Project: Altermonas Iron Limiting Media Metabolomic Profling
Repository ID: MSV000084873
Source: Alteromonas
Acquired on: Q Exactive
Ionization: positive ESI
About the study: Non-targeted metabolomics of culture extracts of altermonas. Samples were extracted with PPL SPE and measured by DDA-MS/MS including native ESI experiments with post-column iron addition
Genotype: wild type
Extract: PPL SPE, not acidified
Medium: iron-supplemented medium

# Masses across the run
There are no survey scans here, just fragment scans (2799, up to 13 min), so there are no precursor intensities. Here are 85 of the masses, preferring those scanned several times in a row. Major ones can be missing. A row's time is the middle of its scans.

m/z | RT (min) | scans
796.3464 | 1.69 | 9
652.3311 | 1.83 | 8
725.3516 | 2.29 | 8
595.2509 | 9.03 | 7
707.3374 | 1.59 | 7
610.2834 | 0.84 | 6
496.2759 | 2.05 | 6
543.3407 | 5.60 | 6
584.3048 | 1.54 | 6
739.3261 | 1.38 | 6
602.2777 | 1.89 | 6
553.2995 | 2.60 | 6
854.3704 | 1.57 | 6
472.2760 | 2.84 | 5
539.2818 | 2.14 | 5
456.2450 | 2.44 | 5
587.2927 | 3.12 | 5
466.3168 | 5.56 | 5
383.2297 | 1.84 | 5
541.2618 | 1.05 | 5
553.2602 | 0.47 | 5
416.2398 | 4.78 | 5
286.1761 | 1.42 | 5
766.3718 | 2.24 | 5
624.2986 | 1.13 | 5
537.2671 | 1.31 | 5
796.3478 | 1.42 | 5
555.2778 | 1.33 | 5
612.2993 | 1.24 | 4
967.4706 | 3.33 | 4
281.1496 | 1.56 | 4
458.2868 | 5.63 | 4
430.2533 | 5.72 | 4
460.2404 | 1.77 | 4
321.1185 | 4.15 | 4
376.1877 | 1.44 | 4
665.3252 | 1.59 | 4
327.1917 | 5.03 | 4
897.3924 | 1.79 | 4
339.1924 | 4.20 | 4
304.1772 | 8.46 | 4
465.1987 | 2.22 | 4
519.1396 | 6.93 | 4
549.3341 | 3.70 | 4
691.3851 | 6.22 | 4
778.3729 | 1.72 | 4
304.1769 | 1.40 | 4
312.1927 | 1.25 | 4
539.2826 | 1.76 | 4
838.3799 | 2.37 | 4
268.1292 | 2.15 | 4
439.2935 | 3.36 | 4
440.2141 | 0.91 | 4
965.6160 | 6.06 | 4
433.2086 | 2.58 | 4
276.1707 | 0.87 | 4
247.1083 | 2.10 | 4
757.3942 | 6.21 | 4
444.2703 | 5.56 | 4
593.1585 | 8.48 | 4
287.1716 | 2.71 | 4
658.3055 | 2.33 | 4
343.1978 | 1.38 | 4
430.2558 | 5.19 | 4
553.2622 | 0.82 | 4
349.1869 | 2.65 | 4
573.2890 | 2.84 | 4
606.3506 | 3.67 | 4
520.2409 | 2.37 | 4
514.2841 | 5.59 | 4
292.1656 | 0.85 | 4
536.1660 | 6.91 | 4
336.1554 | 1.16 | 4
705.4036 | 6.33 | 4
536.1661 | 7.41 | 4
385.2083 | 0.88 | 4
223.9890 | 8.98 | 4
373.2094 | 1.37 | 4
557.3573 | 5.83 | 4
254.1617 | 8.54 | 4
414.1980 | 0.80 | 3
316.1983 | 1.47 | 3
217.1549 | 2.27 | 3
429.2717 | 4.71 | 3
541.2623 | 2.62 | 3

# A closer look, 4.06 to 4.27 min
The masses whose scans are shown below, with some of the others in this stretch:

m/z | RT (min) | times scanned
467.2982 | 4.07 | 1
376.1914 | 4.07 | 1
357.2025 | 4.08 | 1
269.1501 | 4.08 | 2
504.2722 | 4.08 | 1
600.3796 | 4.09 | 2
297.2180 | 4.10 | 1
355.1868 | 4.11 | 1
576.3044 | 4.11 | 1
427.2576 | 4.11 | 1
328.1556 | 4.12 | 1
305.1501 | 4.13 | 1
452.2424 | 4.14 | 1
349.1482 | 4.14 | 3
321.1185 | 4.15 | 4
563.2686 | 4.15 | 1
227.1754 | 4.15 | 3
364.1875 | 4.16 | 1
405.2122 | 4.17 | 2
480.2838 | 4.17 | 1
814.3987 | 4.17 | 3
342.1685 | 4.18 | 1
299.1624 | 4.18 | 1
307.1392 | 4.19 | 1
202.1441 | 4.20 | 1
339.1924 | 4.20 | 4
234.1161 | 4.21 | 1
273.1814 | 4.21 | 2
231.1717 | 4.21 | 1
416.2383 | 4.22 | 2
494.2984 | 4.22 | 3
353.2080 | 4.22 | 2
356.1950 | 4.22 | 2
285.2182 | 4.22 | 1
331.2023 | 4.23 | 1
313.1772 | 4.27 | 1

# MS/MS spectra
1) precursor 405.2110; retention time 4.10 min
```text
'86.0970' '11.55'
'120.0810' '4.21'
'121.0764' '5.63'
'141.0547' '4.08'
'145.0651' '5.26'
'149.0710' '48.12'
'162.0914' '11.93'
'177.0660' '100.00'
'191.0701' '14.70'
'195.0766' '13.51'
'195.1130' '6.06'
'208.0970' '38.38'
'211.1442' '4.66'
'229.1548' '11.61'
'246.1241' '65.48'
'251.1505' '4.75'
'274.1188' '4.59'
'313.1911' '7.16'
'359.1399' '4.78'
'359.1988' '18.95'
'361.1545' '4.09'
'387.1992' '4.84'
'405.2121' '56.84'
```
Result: C20H29N4O5+; most likely C20H28N4O5 as [M+H]+. No structure assigned.
Peaks: 86.0970 C5H12N+; 120.0810 C8H10N+; 121.0764 C7H9N2+; 141.0547 C7H9O3+; 145.0651 C10H9O+; 149.0710 C8H9N2O+; 162.0914 C10H12NO+; 177.0660 C9H9N2O2+; 191.0701 C11H11O3+; 195.0766 C9H11N2O3+; 195.1130 C10H15N2O2+; 208.0970 C11H14NO3+; 211.1442 C11H19N2O2+; 229.1548 C11H21N2O3+; 246.1241 C13H16N3O2+; 251.1505 C12H19N4O2+; 274.1188 C14H16N3O3+; 313.1911 C19H25N2O2+ (CH4N2O3 lost); 405.2121 precursor

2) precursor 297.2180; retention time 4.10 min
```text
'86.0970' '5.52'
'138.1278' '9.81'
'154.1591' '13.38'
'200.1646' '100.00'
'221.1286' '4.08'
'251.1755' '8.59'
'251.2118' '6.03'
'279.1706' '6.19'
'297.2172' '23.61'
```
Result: C16H29N2O3+; most likely C16H28N2O3 as [M+H]+. No structure assigned. Class: Carboxylic acids and derivatives.
Peaks: 86.0970 C5H12N+; 138.1278 C9H16N+; 154.1591 C10H20N+; 200.1646 C11H22NO2+ (C5H7NO lost); 251.1755 C14H23N2O2+ (C2H6O lost); 251.2118 C15H27N2O+ (CH2O2 lost); 297.2172 precursor

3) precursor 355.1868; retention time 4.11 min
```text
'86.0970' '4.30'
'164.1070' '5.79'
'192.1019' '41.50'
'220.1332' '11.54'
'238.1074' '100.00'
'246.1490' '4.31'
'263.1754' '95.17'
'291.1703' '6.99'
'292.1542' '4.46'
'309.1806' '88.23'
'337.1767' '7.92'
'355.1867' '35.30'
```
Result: C17H27N2O6+; most likely C17H26N2O6 as [M+H]+. No structure assigned. Class: Carboxylic acids and derivatives.
Peaks: 86.0970 C5H12N+; 164.1070 C10H14NO+; 192.1019 C11H14NO2+; 220.1332 C13H18NO2+; 238.1074 C12H16NO4+; 246.1490 C15H20NO2+; 263.1754 C15H23N2O2+ (C2H4O4 lost); 291.1703 C16H23N2O3+ (CH2O2 + H2O lost); 292.1542 C16H22NO4+ (CH5NO2 lost); 309.1806 C16H25N2O4+ (CH2O2 lost); 337.1767 C17H25N2O5+ (H2O lost); 355.1867 precursor

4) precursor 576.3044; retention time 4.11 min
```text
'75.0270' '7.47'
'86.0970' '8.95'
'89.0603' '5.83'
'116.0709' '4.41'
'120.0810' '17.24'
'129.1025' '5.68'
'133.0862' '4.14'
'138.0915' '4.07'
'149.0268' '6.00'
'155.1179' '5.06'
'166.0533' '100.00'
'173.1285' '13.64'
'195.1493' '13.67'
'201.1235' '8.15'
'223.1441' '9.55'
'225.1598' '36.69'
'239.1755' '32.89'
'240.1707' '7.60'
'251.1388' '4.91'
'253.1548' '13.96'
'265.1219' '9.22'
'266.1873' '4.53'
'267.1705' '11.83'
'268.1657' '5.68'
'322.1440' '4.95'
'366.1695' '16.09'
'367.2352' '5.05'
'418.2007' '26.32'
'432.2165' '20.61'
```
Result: The ion is C28H42N5O8+. Another ion of the same compound would help confirm this.
Peaks: 86.0970 C5H12N+; 116.0709 C5H10NO2+; 120.0810 C8H10N+; 129.1025 C6H13N2O+; 138.0915 C8H12NO+; 155.1179 C8H15N2O+; 166.0533 C11H6N2+•; 173.1285 C8H17N2O2+; 195.1493 C11H19N2O+; 201.1235 C9H17N2O3+; 223.1441 C12H19N2O2+; 225.1598 C12H21N2O2+; 239.1755 C13H23N2O2+; 240.1707 C12H22N3O2+; 251.1388 C13H19N2O3+; 253.1548 C13H21N2O3+; 265.1219 C18H17O2+; 266.1873 C14H24N3O2+; 267.1705 C14H23N2O3+; 268.1657 C13H22N3O3+; 322.1440 C20H20NO3+; 366.1695 C22H24NO4+; 367.2352 C18H31N4O4+; 418.2007 C26H28NO4+

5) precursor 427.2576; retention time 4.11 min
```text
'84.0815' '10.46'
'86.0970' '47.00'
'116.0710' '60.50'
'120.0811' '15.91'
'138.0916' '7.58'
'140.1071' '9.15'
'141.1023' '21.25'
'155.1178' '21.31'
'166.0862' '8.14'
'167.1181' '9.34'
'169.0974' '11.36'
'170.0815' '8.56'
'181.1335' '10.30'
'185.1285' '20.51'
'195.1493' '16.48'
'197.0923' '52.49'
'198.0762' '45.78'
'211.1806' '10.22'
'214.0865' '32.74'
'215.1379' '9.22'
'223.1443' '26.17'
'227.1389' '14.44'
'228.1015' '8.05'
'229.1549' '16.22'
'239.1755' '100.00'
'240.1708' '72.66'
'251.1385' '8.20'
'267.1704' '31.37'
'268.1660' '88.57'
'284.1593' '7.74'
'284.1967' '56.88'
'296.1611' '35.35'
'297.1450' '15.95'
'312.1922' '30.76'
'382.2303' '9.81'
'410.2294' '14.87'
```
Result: Precursor loses NH3 to 410.2294. By mass alone: 170.0815 C8H12NO3+, 138.0916 C8H12NO+, 120.0811 C8H10N+, 116.0710 C5H10NO2+, 86.0970 C5H12N+, 84.0815 C5H10N+. Commonly read as 120.0811 (phenylalanine immonium), 86.0970 (leucine or isoleucine immonium), though other structures fit. Candidate ion formulas, none certain: C20H35N4O6+, score 0.14.

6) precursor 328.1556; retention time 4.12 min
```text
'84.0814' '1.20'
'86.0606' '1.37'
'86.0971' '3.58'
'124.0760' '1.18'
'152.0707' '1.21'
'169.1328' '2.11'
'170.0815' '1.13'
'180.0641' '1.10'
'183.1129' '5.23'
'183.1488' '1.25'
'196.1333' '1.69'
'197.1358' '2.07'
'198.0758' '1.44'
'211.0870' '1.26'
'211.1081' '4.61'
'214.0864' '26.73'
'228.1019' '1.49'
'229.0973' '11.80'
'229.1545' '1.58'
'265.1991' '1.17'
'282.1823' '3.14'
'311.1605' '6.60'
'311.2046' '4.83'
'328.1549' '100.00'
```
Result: Ion formula probably C19H22NO4+.

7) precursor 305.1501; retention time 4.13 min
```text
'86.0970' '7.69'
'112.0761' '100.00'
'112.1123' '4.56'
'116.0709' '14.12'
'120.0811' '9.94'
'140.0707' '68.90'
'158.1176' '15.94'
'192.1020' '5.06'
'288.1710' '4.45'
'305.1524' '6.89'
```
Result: C16H21N2O4+; most likely C16H20N2O4 as [M+H]+. No structure assigned. Class: Carboxylic acids and derivatives.
Peaks: 86.0970 C5H12N+; 112.0761 C6H10NO+; 112.1123 C7H14N+; 116.0709 C5H10NO2+; 120.0811 C8H10N+; 140.0707 C7H10NO2+; 158.1176 C8H16NO2+; 192.1020 C11H14NO2+; 305.1524 precursor
Chance of each structure for C16H20N2O4 [M+H]+: CC(=O)N1CCCC1C(=O)NC(Cc1ccccc1)C(=O)O: 0.28; CC(=O)NC(Cc1ccccc1)C(=O)N1CCCC1C(=O)O: 0.06; something else: 0.66

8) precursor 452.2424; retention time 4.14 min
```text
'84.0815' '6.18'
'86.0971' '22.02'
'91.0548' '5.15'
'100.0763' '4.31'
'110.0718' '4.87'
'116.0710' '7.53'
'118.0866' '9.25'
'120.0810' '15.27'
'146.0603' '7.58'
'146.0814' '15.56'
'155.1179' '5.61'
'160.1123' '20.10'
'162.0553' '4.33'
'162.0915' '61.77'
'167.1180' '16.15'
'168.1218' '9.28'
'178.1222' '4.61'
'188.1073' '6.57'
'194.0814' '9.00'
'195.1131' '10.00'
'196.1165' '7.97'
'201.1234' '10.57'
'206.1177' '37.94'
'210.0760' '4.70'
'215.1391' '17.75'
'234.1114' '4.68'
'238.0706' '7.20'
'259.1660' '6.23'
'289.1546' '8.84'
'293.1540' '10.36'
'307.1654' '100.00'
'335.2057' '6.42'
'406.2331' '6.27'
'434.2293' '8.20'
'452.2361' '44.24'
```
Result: By mass alone: 160.1123 C11H14N+, 146.0814 C6H12NO3+, 120.0810 C8H10N+, 118.0866 C5H12NO2+, 116.0710 C5H10NO2+, 91.0548 C7H7+, 86.0971 C5H12N+, 84.0815 C5H10N+. Commonly read as 120.0810 (phenylalanine immonium), 86.0971 (leucine or isoleucine immonium), though other structures fit. Candidate ion formulas, none certain: C19H38N3O7S+, score 0.28.

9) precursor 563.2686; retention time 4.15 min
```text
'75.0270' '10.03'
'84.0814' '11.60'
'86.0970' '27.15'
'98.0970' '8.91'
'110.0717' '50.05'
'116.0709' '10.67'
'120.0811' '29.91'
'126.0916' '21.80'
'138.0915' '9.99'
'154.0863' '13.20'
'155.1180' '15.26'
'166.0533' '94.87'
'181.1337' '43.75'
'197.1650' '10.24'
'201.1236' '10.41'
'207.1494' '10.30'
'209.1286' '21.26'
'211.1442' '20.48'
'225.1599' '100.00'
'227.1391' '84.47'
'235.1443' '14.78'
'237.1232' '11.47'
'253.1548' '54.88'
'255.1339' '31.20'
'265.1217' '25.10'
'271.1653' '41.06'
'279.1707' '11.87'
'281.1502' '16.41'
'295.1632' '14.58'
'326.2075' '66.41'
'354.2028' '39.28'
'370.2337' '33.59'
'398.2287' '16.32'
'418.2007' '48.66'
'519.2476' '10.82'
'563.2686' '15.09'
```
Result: By mass alone: 126.0916 C7H12NO+, 120.0811 C8H10N+, 116.0709 C5H10NO2+, 98.0970 C6H12N+, 86.0970 C5H12N+, 84.0814 C5H10N+. Commonly read as 120.0811 (phenylalanine immonium), 86.0970 (leucine or isoleucine immonium), though other structures fit.

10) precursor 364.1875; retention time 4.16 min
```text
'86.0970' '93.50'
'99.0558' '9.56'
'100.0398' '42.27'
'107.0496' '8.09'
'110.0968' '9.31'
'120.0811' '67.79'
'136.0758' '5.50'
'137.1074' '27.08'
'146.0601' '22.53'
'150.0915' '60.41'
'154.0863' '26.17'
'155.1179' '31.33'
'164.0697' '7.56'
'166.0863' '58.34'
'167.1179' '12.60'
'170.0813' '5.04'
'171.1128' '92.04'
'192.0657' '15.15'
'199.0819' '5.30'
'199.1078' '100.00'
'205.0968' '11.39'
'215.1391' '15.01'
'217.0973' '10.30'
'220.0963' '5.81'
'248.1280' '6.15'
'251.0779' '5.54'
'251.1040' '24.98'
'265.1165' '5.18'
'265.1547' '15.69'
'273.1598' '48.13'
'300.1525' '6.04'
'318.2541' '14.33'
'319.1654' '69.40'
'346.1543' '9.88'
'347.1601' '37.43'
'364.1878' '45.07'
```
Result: Ion formula probably C18H26N3O5+. This spectrum alone may not be enough to confirm it.
Peaks: 86.0970 C5H12N+; 99.0558 C4H7N2O+; 100.0398 C4H6NO2+; 107.0496 C7H7O+; 110.0968 C7H12N+; 120.0811 C8H10N+; 136.0758 C8H10NO+; 137.1074 C8H13N2+; 146.0601 C9H8NO+; 150.0915 C9H12NO+; 154.0863 C8H12NO2+; 155.1179 C8H15N2O+; 166.0863 C9H12NO2+; 167.1179 C9H15N2O+; 170.0813 C8H12NO3+; 171.1128 C8H15N2O2+; 192.0657 C10H10NO3+; 199.1078 C9H15N2O3+; 205.0968 C11H13N2O2+; 215.1391 C10H19N2O3+; 217.0973 C12H13N2O2+; 220.0963 C12H14NO3+; 248.1280 C14H18NO3+; 251.1040 C12H15N2O4+; 265.1547 C14H21N2O3+ (C4H5NO2 lost); 273.1598 C16H21N2O2+ (C2H5NO3 lost); 319.1654 C17H23N2O4+ (CH3NO lost); 347.1601 C18H23N2O5+ (NH3 lost); 364.1878 precursor
Chance of each structure for C18H25N3O5 [M+H]+: Thr-Pro-Phe, CC(O)C(N)C(=O)N1CCCC1C(=O)NC(Cc1ccccc1)C(=O)O: 0.39; something else: 0.61

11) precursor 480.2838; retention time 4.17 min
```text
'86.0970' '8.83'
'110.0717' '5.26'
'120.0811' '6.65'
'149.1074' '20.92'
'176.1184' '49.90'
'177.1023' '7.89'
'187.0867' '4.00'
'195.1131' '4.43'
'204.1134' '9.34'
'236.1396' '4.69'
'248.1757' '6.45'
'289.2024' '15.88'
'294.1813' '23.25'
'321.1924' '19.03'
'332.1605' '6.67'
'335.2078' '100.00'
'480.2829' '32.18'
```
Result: Ion formula probably C23H38N5O6+.
Peaks: 86.0970 C5H12N+; 110.0717 C5H8N3+; 120.0811 C8H10N+; 149.1074 C9H13N2+; 176.1184 C10H14N3+; 177.1023 C10H13N2O+; 187.0867 C11H11N2O+; 195.1131 C10H15N2O2+; 204.1134 C11H14N3O+; 236.1396 C12H18N3O2+; 248.1757 C14H22N3O+; 294.1813 C15H24N3O3+; 321.1924 C16H25N4O3+; 332.1605 C17H22N3O4+; 335.2078 C17H27N4O3+; 480.2829 precursor

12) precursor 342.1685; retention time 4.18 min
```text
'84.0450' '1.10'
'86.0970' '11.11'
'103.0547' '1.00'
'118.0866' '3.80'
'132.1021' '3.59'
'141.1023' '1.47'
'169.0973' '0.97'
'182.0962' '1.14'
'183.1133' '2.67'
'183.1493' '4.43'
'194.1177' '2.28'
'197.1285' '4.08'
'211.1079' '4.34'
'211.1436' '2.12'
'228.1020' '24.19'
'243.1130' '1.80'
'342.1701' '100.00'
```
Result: By mass alone: 118.0866 C5H12NO2+, 86.0970 C5H12N+. Commonly read as 86.0970 (leucine or isoleucine immonium), though other structures fit.

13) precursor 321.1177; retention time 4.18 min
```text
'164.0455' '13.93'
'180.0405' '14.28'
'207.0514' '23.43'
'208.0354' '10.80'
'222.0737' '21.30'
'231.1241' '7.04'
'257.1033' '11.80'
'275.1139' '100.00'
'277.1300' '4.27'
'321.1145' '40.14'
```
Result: Ion formula probably C14H17N4O5+. A better scan would help confirm this.
Peaks: 164.0455 C7H6N3O2+; 180.0405 C7H6N3O3+; 207.0514 C8H7N4O3+; 208.0354 C8H6N3O4+; 222.0737 C9H10N4O3+•; 231.1241 C12H15N4O+ (C2H2O4 lost); 257.1033 C13H13N4O2+ (CH2O2 + H2O lost); 275.1139 C13H15N4O3+ (CH2O2 lost); 277.1300 C13H17N4O3+ (CO2 lost)

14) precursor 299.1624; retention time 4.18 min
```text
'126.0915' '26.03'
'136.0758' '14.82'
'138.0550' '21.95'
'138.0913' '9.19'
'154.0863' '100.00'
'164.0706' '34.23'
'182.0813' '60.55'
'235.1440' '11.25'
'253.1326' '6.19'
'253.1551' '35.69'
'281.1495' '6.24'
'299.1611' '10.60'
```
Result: Ion formula probably C14H23N2O5+. A better scan would help confirm this.
Peaks: 126.0915 C7H12NO+; 136.0758 C8H10NO+; 138.0550 C7H8NO2+; 138.0913 C8H12NO+; 154.0863 C8H12NO2+; 164.0706 C9H10NO2+; 182.0813 C9H12NO3+; 235.1440 C13H19N2O2+ (CH2O2 + H2O lost); 253.1551 C13H21N2O3+ (CH2O2 lost); 281.1495 C14H21N2O4+ (H2O lost); 299.1611 precursor

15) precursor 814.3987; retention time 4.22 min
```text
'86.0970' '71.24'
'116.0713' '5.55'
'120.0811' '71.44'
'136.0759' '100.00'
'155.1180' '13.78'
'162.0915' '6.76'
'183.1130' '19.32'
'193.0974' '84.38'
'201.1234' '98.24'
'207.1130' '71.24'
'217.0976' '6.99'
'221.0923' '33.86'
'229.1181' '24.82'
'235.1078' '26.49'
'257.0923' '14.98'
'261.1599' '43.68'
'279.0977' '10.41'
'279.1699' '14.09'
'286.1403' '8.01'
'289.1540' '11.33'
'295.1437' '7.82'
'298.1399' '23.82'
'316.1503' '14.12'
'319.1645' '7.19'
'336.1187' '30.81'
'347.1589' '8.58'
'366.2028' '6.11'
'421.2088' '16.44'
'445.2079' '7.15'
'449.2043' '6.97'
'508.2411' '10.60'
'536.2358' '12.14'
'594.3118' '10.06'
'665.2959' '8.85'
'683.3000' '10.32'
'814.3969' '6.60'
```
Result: C39H56N7O12+; most likely C39H55N7O12 as [M+H]+. No structure assigned. Class: Carboxylic acids and derivatives.
Peaks: 86.0970 C5H12N+; 116.0713 C5H10NO2+; 120.0811 C8H10N+; 136.0759 C8H10NO+; 155.1180 C8H15N2O+; 162.0915 C10H12NO+; 183.1130 C9H15N2O2+; 193.0974 C10H13N2O2+; 201.1234 C9H17N2O3+; 207.1130 C11H15N2O2+; 217.0976 C12H13N2O2+; 221.0923 C11H13N2O3+; 229.1181 C10H17N2O4+; 235.1078 C12H15N2O3+; 257.0923 C14H13N2O3+; 261.1599 C15H21N2O2+; 279.1699 C15H23N2O3+; 289.1540 C16H21N2O3+; 295.1437 C18H19N2O2+; 319.1645 C17H23N2O4+; 536.2358 C24H34N5O9+; 814.3969 precursor

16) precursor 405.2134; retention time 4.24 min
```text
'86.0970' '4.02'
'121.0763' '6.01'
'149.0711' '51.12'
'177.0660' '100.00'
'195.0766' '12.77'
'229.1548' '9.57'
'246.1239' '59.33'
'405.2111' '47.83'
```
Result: C20H29N4O5+; most likely C20H28N4O5 as [M+H]+. No structure assigned.
Peaks: 86.0970 C5H12N+; 121.0763 C7H9N2+; 149.0711 C8H9N2O+; 177.0660 C9H9N2O2+; 195.0766 C9H11N2O3+; 229.1548 C11H21N2O3+; 246.1239 C13H16N3O2+; 405.2111 precursor

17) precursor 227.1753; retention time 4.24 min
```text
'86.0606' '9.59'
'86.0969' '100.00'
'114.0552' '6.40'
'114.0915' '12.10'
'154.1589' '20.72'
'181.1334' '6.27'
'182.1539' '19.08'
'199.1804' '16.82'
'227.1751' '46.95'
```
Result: [M+H]+ of C12H22N2O2; a weak lead is Cyclo(L-leucyl-leucyl), CC(C)CC1NC(=O)C(CC(C)C)NC1=O or something close to it. Class: Carboxylic acids and derivatives.
Peaks: 86.0606 C4H8NO+; 86.0969 C5H12N+; 114.0552 C5H8NO2+; 114.0915 C6H12NO+; 154.1589 C10H20N+ (C2H3NO2 lost); 181.1334 C10H17N2O+ (C2H6O lost); 182.1539 C11H20NO+ (CH3NO lost); 199.1804 C11H23N2O+ (CO lost); 227.1751 precursor
Chance of each structure for C12H22N2O2 [M+H]+: Cyclo(L-leucyl-leucyl), CC(C)CC1NC(=O)C(CC(C)C)NC1=O: 0.48; Cyclo-(Leu-Ile), CCC(C)C1N=C(O)C(CC(C)C)N=C1O: 0.04; something else: 0.48

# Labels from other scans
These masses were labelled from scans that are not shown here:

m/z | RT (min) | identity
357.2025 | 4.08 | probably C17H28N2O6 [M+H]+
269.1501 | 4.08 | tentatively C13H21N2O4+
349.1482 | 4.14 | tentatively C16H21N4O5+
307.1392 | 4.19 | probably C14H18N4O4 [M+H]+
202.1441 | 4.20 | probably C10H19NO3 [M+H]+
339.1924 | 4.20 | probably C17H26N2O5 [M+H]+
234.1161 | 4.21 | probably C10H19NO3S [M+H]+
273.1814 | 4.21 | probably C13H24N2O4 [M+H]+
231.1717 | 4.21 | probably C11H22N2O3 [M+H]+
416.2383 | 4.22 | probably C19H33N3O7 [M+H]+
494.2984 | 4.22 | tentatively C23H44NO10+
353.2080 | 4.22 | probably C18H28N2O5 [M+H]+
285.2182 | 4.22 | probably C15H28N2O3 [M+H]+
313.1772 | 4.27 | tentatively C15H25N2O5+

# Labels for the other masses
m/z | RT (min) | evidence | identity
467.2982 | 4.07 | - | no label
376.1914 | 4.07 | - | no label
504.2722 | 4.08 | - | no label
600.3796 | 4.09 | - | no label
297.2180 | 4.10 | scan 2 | probably C16H28N2O3 [M+H]+
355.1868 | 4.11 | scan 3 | probably C17H26N2O6 [M+H]+
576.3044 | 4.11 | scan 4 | probably C28H42N5O8+
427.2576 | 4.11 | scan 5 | no label
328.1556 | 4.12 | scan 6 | tentatively C19H22NO4+
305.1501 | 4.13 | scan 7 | probably C16H20N2O4 [M+H]+
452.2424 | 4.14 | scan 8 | no label
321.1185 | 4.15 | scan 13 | tentatively C14H17N4O5+
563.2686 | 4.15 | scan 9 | no label
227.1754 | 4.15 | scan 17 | tentatively Cyclo(L-leucyl-leucyl) or an isomer, C12H22N2O2 [M+H]+
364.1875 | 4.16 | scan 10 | tentatively C18H26N3O5+
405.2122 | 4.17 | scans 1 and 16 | probably C20H28N4O5 [M+H]+
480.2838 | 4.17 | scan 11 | tentatively C23H38N5O6+
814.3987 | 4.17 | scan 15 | probably C39H55N7O12 [M+H]+
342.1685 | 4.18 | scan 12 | no label
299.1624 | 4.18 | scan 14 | tentatively C14H23N2O5+
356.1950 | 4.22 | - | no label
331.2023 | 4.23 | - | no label